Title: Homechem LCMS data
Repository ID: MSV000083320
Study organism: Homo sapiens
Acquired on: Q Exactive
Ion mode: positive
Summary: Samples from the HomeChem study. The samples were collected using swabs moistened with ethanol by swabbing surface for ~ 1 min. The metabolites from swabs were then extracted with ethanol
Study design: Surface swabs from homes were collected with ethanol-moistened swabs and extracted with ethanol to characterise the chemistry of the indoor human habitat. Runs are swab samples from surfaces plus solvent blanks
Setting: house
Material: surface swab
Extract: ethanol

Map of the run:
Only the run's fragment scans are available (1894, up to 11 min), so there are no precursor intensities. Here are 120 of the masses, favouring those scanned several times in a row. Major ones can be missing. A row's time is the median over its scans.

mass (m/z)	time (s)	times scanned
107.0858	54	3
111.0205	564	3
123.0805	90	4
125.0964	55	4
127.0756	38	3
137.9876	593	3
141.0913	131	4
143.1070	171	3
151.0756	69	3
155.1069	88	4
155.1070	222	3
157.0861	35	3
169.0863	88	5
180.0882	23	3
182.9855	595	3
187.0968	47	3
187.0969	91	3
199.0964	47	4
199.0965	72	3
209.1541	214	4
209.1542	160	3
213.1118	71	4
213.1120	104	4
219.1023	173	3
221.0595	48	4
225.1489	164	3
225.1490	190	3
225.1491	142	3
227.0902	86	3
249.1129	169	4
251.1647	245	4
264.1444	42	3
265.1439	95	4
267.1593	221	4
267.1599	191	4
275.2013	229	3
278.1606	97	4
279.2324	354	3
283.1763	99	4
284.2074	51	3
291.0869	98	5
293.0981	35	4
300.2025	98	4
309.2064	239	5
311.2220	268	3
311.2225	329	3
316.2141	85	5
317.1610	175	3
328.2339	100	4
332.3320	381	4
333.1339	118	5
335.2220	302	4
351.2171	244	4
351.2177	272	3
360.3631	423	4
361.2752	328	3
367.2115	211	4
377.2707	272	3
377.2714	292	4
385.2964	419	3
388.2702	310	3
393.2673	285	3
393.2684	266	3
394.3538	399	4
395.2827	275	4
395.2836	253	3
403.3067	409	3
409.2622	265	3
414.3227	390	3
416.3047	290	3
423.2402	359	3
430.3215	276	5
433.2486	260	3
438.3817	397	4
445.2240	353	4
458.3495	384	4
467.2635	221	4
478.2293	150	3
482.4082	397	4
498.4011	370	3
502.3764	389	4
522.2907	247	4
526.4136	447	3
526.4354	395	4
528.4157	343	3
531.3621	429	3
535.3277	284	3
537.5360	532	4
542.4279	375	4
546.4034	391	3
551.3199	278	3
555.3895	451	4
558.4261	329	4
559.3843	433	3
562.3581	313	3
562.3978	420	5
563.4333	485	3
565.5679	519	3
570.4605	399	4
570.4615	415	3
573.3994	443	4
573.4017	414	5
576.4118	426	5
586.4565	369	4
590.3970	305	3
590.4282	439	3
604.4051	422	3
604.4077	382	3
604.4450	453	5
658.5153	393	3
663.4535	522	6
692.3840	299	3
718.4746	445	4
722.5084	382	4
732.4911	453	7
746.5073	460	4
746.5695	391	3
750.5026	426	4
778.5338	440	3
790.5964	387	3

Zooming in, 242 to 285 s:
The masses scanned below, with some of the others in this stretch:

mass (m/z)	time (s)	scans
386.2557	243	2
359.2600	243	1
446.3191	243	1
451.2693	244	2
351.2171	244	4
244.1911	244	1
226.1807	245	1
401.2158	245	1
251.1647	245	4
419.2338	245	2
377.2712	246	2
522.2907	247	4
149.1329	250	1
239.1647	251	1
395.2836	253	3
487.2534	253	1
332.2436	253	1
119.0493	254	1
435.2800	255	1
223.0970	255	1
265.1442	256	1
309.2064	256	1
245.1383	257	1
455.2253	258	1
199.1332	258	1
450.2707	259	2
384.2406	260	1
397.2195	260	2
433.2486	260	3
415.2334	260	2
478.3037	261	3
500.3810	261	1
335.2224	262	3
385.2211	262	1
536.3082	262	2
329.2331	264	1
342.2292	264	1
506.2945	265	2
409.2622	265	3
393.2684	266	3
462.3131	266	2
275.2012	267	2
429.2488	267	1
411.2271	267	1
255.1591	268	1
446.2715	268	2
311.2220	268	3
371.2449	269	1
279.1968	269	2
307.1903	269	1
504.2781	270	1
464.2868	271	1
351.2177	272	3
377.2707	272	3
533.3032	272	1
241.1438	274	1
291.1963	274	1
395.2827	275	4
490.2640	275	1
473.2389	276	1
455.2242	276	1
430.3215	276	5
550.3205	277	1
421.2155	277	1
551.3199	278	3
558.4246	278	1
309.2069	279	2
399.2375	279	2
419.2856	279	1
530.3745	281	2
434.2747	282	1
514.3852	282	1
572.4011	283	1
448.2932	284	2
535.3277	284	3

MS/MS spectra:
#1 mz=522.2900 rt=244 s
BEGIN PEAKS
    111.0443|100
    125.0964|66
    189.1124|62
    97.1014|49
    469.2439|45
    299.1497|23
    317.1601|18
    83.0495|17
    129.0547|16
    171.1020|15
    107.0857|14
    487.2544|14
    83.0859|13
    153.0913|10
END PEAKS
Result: Likely formula C24H40O11 ([M+NH4]+, ion C24H44NO11+).
Peaks:
  83.0495 C5H7O+
  83.0859 C6H11+
  97.1014 C7H13+
  107.0857 C8H11+
  111.0443 C6H7O2+
  129.0547 C6H9O3+
  153.0913 C9H13O2+
  171.1020 C9H15O3+
  189.1124 C9H17O4+
  299.1497 C15H23O6+
  317.1601 C15H25O7+
  469.2439 C24H37O9+ (2 H2O + NH3 lost)
  487.2544 C24H39O10+ (H2O + NH3 lost)

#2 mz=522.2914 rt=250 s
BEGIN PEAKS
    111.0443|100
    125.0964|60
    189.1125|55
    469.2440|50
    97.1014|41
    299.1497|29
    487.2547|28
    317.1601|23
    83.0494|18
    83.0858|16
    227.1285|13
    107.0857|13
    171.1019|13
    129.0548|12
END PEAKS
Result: Likely formula C24H40O11 ([M+NH4]+, ion C24H44NO11+).
Peaks:
  83.0494 C5H7O+
  83.0858 C6H11+
  97.1014 C7H13+
  107.0857 C8H11+
  111.0443 C6H7O2+
  129.0548 C6H9O3+
  171.1019 C9H15O3+
  189.1125 C9H17O4+
  227.1285 C12H19O4+
  299.1497 C15H23O6+
  317.1601 C15H25O7+
  469.2440 C24H37O9+ (2 H2O + NH3 lost)
  487.2547 C24H39O10+ (H2O + NH3 lost)

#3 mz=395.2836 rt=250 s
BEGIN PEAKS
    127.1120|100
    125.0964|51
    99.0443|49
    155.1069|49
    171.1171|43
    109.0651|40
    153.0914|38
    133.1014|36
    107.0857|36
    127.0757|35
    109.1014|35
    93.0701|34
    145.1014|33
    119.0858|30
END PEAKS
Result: Low-mass fragments fit 171.1171 C13H15+, 155.1069 C9H15O2+, 145.1014 C11H13+, 133.1014 C10H13+, 127.1120 C8H15O+, 127.0757 C7H11O2+, 119.0858 C9H11+, 109.1014 C8H13+, 109.0651 C7H9O+, 107.0857 C8H11+, 99.0443 C5H7O2+, 93.0701 C7H9+. Tentative formulas, best first: C20H43O5S+ 0.33.

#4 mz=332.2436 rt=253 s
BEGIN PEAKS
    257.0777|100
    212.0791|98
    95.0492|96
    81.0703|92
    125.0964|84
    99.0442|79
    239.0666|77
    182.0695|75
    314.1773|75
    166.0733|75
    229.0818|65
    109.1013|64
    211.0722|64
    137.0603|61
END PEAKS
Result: Tentative composition C17H34NO5+. A better scan would help confirm this.

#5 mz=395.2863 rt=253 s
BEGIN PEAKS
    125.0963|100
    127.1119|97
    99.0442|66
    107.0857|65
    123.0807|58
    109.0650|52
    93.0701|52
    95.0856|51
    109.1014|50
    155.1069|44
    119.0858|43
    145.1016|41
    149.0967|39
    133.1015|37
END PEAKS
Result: Low-mass fragments fit 155.1069 C9H15O2+, 149.0967 C10H13O+, 145.1016 C11H13+, 133.1015 C10H13+, 127.1119 C8H15O+, 123.0807 C8H11O+, 119.0858 C9H11+, 109.1014 C8H13+, 109.0650 C7H9O+, 107.0857 C8H11+, 99.0442 C5H7O2+, 95.0856 C7H11+, 93.0701 C7H9+.

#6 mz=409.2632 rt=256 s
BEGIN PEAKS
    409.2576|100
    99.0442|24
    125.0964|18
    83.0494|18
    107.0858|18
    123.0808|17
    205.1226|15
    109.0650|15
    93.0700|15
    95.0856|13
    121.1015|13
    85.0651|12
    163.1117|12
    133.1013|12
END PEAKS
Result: Tentative formulas, best first: C20H41O6S+ 0.90. Top candidate: [M+H]+ of C20H40O6S. Under C20H41O6S+: assigned ions: 205.1226 C13H17O2+, 163.1117 C11H15O+, 133.1013 C10H13+, 123.0808 C8H11O+, 109.0650 C7H9O+, 107.0858 C8H11+, 99.0442 C5H7O2+, 95.0856 C7H11+, 93.0700 C7H9+, 85.0651 C5H9O+, 83.0494 C5H7O+.

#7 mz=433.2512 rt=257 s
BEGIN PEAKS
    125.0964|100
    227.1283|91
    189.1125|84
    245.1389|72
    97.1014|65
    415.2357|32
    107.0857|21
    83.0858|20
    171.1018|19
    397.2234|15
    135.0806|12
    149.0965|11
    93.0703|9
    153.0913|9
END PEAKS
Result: Low-mass fragments fit 149.0965 C10H13O+, 107.0857 C8H11+, 97.1014 C7H13+, 93.0703 C7H9+, 83.0858 C6H11+.

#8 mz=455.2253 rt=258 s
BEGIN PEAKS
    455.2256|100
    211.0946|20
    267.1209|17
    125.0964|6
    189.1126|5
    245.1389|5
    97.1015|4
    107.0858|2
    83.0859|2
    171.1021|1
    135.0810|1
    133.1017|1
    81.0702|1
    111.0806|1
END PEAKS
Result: Tentative composition C21H36NaO9+.
Peaks:
  81.0702 C6H9+
  83.0859 C6H11+
  97.1015 C7H13+
  107.0858 C8H11+
  111.0806 C7H11O+
  133.1017 C10H13+
  171.1021 C9H15O3+
  189.1126 C9H17O4+
  211.0946 C9H16NaO4+
  245.1389 C12H21O5+
  267.1209 C12H20NaO5+
  455.2256 precursor

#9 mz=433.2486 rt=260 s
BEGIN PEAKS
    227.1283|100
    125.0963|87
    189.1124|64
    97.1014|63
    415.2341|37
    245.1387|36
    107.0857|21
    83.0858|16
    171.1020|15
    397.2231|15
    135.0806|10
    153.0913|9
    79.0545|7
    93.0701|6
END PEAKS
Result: Reads as magnesium adduct ion (MgC18H39N3O5S+).

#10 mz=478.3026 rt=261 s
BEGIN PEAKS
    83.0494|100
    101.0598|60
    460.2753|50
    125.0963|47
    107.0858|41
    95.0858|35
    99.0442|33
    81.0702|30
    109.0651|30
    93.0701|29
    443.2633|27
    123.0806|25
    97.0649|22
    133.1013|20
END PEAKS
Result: Tentative composition C23H44NO9+.
Peaks:
  81.0702 C6H9+
  83.0494 C5H7O+
  93.0701 C7H9+
  95.0858 C7H11+
  97.0649 C6H9O+
  99.0442 C5H7O2+
  101.0598 C5H9O2+
  107.0858 C8H11+
  109.0651 C7H9O+
  123.0806 C8H11O+
  133.1013 C10H13+
  443.2633 C23H39O8+ (H2O + NH3 lost)

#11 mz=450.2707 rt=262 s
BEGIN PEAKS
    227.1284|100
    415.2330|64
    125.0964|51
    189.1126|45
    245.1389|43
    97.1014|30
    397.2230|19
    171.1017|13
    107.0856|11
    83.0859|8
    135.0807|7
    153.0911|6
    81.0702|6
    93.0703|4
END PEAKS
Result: Tentative composition C21H40NO9+.
Peaks:
  81.0702 C6H9+
  83.0859 C6H11+
  93.0703 C7H9+
  97.1014 C7H13+
  107.0856 C8H11+
  153.0911 C9H13O2+
  171.1017 C9H15O3+
  189.1126 C9H17O4+
  227.1284 C12H19O4+
  245.1389 C12H21O5+
  397.2230 C21H33O7+ (2 H2O + NH3 lost)
  415.2330 C21H35O8+ (H2O + NH3 lost)

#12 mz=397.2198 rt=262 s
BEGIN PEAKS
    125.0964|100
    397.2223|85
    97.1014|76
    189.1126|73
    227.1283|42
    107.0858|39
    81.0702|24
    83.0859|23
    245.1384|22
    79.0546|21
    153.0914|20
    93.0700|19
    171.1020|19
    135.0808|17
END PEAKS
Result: Tentative composition C19H34NaO7+. Another ion of the same compound would help confirm this.
Peaks:
  79.0546 C6H7+
  81.0702 C6H9+
  83.0859 C6H11+
  93.0700 C7H9+
  97.1014 C7H13+
  107.0858 C8H11+
  153.0914 C9H13O2+
  171.1020 C9H15O3+
  189.1126 C9H17O4+
  227.1283 C12H19O4+
  245.1384 C12H21O5+
  397.2223 precursor

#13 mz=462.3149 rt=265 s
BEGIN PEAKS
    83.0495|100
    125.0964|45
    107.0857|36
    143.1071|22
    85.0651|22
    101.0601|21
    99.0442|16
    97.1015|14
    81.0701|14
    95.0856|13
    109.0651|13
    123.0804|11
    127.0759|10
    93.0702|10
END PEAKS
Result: Low-mass fragments fit 143.1071 C8H15O2+, 127.0759 C7H11O2+, 109.0651 C7H9O+, 107.0857 C8H11+, 101.0601 C5H9O2+, 99.0442 C5H7O2+, 97.1015 C7H13+, 95.0856 C7H11+, 93.0702 C7H9+, 85.0651 C5H9O+, 83.0495 C5H7O+, 81.0701 C6H9+. Tentative formulas, best first: C27H45NO3P+ 0.09.

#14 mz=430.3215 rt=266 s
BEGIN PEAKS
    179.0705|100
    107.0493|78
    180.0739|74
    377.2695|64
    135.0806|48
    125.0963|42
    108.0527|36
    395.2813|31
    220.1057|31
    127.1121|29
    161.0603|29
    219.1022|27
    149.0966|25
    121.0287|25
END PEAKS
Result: Low-mass fragments fit 149.0966 C10H13O+, 127.1121 C8H15O+, 107.0493 C7H7O+.

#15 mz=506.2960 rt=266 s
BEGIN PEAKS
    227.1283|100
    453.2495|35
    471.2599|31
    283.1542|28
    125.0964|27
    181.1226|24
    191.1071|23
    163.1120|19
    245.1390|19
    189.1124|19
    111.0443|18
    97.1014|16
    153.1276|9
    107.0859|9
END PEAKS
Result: Likely formula C24H40O10 ([M+NH4]+, ion C24H44NO10+).
Peaks:
  97.1014 C7H13+
  107.0859 C8H11+
  111.0443 C6H7O2+
  153.1276 C10H17O+
  163.1120 C11H15O+
  181.1226 C11H17O2+
  189.1124 C9H17O4+
  191.1071 C12H15O2+
  227.1283 C12H19O4+
  245.1390 C12H21O5+
  283.1542 C15H23O5+
  453.2495 C24H37O8+ (2 H2O + NH3 lost)
  471.2599 C24H39O9+ (H2O + NH3 lost)

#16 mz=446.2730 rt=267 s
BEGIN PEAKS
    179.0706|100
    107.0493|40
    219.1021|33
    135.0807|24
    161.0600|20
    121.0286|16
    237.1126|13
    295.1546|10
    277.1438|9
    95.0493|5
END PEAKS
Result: Low-mass fragments fit 107.0493 C7H7O+, 95.0493 C6H7O+.

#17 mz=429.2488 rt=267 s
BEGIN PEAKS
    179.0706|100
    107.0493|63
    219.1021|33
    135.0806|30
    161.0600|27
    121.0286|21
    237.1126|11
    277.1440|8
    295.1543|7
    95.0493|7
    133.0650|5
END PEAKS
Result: Tentative composition C22H37O8+. A better scan would help confirm this.
Peaks:
  95.0493 C6H7O+
  107.0493 C7H7O+
  121.0286 C7H5O2+
  133.0650 C9H9O+
  161.0600 C10H9O2+
  179.0706 C10H11O3+
  219.1021 C13H15O3+
  237.1126 C13H17O4+
  295.1543 C16H23O5+

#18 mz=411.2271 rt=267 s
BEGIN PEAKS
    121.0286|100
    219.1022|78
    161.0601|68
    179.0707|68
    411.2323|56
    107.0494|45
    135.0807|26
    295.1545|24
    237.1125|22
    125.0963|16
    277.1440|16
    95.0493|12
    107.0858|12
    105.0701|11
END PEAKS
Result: Low-mass fragments fit 107.0858 C8H11+, 107.0494 C7H7O+, 105.0701 C8H9+, 95.0493 C6H7O+.

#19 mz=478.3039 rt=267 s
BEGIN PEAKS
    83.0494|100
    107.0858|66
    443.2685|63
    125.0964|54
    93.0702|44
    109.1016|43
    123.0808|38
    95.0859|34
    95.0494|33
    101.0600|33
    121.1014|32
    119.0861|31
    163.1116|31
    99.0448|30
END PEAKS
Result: Tentative composition C23H44NO9+.
Peaks:
  83.0494 C5H7O+
  93.0702 C7H9+
  95.0494 C6H7O+
  95.0859 C7H11+
  99.0448 C5H7O2+
  101.0600 C5H9O2+
  107.0858 C8H11+
  109.1016 C8H13+
  119.0861 C9H11+
  123.0808 C8H11O+
  163.1116 C11H15O+

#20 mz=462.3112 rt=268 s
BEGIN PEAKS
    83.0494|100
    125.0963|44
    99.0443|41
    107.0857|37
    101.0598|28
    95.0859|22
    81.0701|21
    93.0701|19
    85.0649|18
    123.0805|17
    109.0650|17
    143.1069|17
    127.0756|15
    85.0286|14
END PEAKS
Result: Low-mass fragments fit 143.1069 C8H15O2+, 127.0756 C7H11O2+, 109.0650 C7H9O+, 107.0857 C8H11+, 101.0598 C5H9O2+, 99.0443 C5H7O2+, 95.0859 C7H11+, 93.0701 C7H9+, 85.0649 C5H9O+, 85.0286 C4H5O2+, 83.0494 C5H7O+, 81.0701 C6H9+.

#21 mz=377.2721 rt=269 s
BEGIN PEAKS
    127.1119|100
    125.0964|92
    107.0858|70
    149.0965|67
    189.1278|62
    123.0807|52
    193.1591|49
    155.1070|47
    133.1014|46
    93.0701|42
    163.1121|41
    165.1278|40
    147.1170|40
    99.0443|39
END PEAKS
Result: Tentative formulas, best first: C20H41O4S+ 0.88. Top candidate: [M+H]+ of C20H40O4S. Under C20H41O4S+: fragments: 193.1591 C13H21O+, 189.1278 C13H17O+, 165.1278 C11H17O+, 163.1121 C11H15O+, 155.1070 C9H15O2+, 149.0965 C10H13O+, 147.1170 C11H15+, 133.1014 C10H13+, 127.1119 C8H15O+, 123.0807 C8H11O+, 107.0858 C8H11+, 99.0443 C5H7O2+, 93.0701 C7H9+.

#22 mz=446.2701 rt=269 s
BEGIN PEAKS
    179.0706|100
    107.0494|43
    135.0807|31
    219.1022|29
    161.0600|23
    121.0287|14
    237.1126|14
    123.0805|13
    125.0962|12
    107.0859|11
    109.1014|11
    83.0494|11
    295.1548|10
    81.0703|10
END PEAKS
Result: Low-mass fragments fit 109.1014 C8H13+, 107.0859 C8H11+, 107.0494 C7H7O+, 83.0494 C5H7O+, 81.0703 C6H9+.

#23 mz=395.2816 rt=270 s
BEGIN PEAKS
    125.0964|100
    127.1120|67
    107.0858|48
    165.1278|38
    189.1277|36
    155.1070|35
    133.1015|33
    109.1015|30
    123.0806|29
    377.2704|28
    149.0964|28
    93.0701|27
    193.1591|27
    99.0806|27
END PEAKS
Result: Neutral losses: H2O to 377.2704. Tentative formulas, best first: C23H39O5+ 0.80; C24H35N4O+ 0.20. Under C23H39O5+: assigned ions: 377.2704 C23H37O4+, 193.1591 C13H21O+, 189.1277 C13H17O+, 165.1278 C11H17O+, 155.1070 C9H15O2+, 149.0964 C10H13O+, 133.1015 C10H13+, 127.1120 C8H15O+, 123.0806 C8H11O+, 109.1015 C8H13+, 107.0858 C8H11+, 99.0806 C6H11O+, 93.0701 C7H9+. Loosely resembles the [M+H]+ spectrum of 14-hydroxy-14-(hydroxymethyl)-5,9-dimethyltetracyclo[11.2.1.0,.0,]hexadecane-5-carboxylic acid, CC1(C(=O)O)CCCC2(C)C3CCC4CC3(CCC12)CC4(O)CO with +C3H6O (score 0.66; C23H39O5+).

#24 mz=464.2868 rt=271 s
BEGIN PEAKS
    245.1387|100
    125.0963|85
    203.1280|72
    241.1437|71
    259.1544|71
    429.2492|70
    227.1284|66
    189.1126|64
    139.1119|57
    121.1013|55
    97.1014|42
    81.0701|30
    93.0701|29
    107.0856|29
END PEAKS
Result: Tentative composition C22H42NO9+.
Peaks:
  81.0701 C6H9+
  93.0701 C7H9+
  97.1014 C7H13+
  107.0856 C8H11+
  139.1119 C9H15O+
  189.1126 C9H17O4+
  203.1280 C10H19O4+
  227.1284 C12H19O4+
  241.1437 C13H21O4+
  245.1387 C12H21O5+
  259.1544 C13H23O5+
  429.2492 C22H37O8+ (H2O + NH3 lost)

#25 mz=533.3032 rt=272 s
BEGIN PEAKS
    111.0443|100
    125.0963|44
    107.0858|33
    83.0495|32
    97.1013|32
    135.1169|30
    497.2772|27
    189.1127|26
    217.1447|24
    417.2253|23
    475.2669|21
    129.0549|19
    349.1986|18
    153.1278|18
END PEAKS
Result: Low-mass fragments fit 153.1278 C10H17O+, 135.1169 C10H15+, 129.0549 C6H9O3+, 111.0443 C6H7O2+, 107.0858 C8H11+, 97.1013 C7H13+, 83.0495 C5H7O+.

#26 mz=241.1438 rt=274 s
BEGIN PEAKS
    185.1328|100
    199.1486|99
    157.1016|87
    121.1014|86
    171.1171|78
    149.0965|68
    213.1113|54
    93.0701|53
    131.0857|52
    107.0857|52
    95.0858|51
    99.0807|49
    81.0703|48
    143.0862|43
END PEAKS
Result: Tentative composition C13H21O4+. A better scan would help confirm this.
Peaks:
  81.0703 C6H9+
  93.0701 C7H9+
  95.0858 C7H11+
  99.0807 C6H11O+
  107.0857 C8H11+
  131.0857 C10H11+
  143.0862 C11H11+
  149.0965 C10H13O+ (C3H8O3 lost)
  157.1016 C12H13+

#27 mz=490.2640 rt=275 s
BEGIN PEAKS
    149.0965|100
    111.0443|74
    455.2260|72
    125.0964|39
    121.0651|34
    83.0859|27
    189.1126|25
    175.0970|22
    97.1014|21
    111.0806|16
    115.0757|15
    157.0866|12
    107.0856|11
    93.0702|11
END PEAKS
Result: Neutral losses: H2O + NH3 to 455.2260. Tentative formulas, best first: C27H40NO5S+ 0.73. Under C27H40NO5S+: assigned product ions: 455.2260 C27H35O4S+, 189.1126 C9H17O4+, 175.0970 C8H15O4+, 157.0866 C8H13O3+, 149.0965 C10H13O+, 121.0651 C8H9O+, 115.0757 C6H11O2+, 111.0806 C7H11O+, 111.0443 C6H7O2+, 107.0856 C8H11+, 97.1014 C7H13+, 93.0702 C7H9+, 83.0859 C6H11+.

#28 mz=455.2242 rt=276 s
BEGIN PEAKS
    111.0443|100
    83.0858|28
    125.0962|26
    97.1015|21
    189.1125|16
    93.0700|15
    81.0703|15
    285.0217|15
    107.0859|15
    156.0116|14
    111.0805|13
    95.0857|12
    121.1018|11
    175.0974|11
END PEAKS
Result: Low-mass fragments fit 111.0443 C6H7O2+, 107.0859 C8H11+, 97.1015 C7H13+, 95.0857 C7H11+, 93.0700 C7H9+, 83.0858 C6H11+, 81.0703 C6H9+. Tentative formulas, best first: C18H35N2O11+ 0.37.

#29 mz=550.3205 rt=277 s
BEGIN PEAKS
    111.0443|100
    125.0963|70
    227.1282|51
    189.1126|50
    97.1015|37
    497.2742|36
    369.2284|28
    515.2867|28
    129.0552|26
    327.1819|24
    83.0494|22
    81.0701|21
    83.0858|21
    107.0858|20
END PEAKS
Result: Likely formula C26H44O11 ([M+NH4]+, ion C26H48NO11+). A better scan would help confirm this.
Peaks:
  81.0701 C6H9+
  83.0494 C5H7O+
  83.0858 C6H11+
  97.1015 C7H13+
  107.0858 C8H11+
  111.0443 C6H7O2+
  129.0552 C6H9O3+
  189.1126 C9H17O4+
  227.1282 C12H19O4+
  327.1819 C17H27O6+
  369.2284 C20H33O6+
  497.2742 C26H41O9+ (2 H2O + NH3 lost)
  515.2867 C26H43O10+ (H2O + NH3 lost)

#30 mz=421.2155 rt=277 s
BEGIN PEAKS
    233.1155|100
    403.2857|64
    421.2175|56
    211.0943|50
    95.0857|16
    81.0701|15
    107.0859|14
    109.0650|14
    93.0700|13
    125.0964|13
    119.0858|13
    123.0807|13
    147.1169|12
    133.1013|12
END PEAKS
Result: Low-mass fragments fit 147.1169 C11H15+, 133.1013 C10H13+, 123.0807 C8H11O+, 119.0858 C9H11+, 109.0650 C7H9O+, 107.0859 C8H11+, 95.0857 C7H11+, 93.0700 C7H9+, 81.0701 C6H9+.

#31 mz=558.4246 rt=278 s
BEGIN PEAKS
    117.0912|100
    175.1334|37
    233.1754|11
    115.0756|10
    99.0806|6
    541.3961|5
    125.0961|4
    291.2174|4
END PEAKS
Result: [M+NH4]+ of C27H56O10; best candidate, uncertain: PPG (9), CC(O)COC(C)COC(C)COC(C)COC(C)COC(C)COC(C)COC(C)COC(C)CO. Class: Organooxygen compounds.
Ranked candidates for C27H56O10 [M+NH4]+:
  PPG (9), CC(O)COC(C)COC(C)COC(C)COC(C)COC(C)COC(C)COC(C)COC(C)CO, p=0.65
  none of these, p=0.35
Peaks:
  99.0806 C6H11O+
  115.0756 C6H11O2+
  117.0912 C6H13O2+
  175.1334 C9H19O3+
  233.1754 C12H25O4+
  291.2174 C15H31O5+
  541.3961 C27H57O10+ (NH3 lost)

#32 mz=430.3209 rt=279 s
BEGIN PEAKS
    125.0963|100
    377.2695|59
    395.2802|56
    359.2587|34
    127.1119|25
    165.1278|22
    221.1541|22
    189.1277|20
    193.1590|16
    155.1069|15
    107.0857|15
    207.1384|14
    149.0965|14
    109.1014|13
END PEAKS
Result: Low-mass fragments fit 165.1278 C11H17O+, 155.1069 C9H15O2+, 149.0965 C10H13O+, 127.1119 C8H15O+, 109.1014 C8H13+, 107.0857 C8H11+.

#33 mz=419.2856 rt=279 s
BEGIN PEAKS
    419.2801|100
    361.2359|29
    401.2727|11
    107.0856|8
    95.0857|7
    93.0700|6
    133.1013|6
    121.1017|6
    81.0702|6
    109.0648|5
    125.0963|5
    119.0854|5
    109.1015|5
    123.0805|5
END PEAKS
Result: Low-mass fragments fit 133.1013 C10H13+, 119.0854 C9H11+, 109.1015 C8H13+, 107.0856 C8H11+, 95.0857 C7H11+, 93.0700 C7H9+, 81.0702 C6H9+.

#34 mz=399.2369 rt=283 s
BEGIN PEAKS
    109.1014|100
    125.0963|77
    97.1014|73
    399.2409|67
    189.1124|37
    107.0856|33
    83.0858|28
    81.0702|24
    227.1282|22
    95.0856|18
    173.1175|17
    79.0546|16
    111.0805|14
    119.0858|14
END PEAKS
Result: Likely formula C21H34O7 ([M+H]+, ion C21H35O7+).
Peaks:
  79.0546 C6H7+
  81.0702 C6H9+
  83.0858 C6H11+
  95.0856 C7H11+
  97.1014 C7H13+
  107.0856 C8H11+
  109.1014 C8H13+
  111.0805 C7H11O+
  119.0858 C9H11+
  173.1175 C9H17O3+
  189.1124 C9H17O4+
  227.1282 C12H19O4+
  399.2409 precursor

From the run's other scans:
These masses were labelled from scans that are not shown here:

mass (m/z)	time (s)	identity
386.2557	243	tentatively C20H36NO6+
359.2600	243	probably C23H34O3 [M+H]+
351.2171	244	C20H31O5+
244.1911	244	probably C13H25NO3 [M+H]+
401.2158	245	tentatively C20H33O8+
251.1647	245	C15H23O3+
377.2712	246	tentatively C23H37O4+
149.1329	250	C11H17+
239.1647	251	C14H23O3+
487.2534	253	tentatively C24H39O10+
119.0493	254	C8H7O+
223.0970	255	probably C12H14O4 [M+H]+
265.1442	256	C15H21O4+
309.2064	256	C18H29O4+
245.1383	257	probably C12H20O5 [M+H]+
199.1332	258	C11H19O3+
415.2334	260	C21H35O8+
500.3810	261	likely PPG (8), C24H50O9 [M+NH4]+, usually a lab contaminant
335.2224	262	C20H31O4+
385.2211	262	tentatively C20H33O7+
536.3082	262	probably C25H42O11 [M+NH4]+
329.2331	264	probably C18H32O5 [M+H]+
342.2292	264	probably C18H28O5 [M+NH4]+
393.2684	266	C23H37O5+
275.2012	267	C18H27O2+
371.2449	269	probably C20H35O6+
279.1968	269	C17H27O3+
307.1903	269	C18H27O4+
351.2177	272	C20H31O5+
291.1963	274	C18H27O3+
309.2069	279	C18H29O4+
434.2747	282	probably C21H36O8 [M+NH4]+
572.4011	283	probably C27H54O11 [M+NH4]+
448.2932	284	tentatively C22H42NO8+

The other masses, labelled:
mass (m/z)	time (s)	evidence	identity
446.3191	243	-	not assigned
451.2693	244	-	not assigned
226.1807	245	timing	probably [M+H-H2O]+ of the molecule that gives 244.1911 (C13H25NO3)
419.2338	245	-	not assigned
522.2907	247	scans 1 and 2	probably C24H40O11 [M+NH4]+
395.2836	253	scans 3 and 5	not assigned
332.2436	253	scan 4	tentatively C17H34NO5+
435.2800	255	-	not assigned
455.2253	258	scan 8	tentatively C21H36NaO9+
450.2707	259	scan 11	tentatively C21H40NO9+
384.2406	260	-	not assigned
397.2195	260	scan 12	tentatively C19H34NaO7+
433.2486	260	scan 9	probably a magnesium adduct ion
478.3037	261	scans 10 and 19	tentatively C23H44NO9+
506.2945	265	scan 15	probably C24H40O10 [M+NH4]+
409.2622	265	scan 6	not assigned
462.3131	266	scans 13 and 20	not assigned
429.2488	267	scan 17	tentatively C22H37O8+
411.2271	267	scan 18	not assigned
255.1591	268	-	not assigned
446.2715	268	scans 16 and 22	not assigned
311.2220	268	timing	probably [M+H-H2O]+ of the molecule that gives 329.2331 (C18H32O5)
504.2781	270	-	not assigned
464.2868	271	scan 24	tentatively C22H42NO9+
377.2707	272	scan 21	not assigned
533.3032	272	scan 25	not assigned
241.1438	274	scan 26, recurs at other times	tentatively C13H21O4+ (perhaps background, or a peak's tail)
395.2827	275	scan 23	not assigned
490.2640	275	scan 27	not assigned
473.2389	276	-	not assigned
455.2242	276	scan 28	not assigned
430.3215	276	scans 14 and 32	not assigned
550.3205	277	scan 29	probably C26H44O11 [M+NH4]+
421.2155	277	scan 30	not assigned
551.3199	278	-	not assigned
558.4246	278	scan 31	tentatively PPG (9), C27H56O10 [M+NH4]+, usually a lab contaminant
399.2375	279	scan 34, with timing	probably [M+H-H2O]+ of the molecule that gives 434.2747 (C21H36O8)
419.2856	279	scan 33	not assigned
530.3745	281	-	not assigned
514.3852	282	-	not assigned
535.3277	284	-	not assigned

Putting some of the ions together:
- At 244 s, 2 masses probably come from one molecule, C13H25NO3: 244.1911 [M+H]+ and 226.1807 [M+H-H2O]+.
- At 264 s, 2 masses probably come from one molecule, C18H32O5: 329.2331 [M+H]+ and 311.2220 [M+H-H2O]+.
- At 282 s, 2 masses probably come from one molecule, C21H36O8: 434.2747 [M+NH4]+ and 399.2375 [M+H-H2O]+.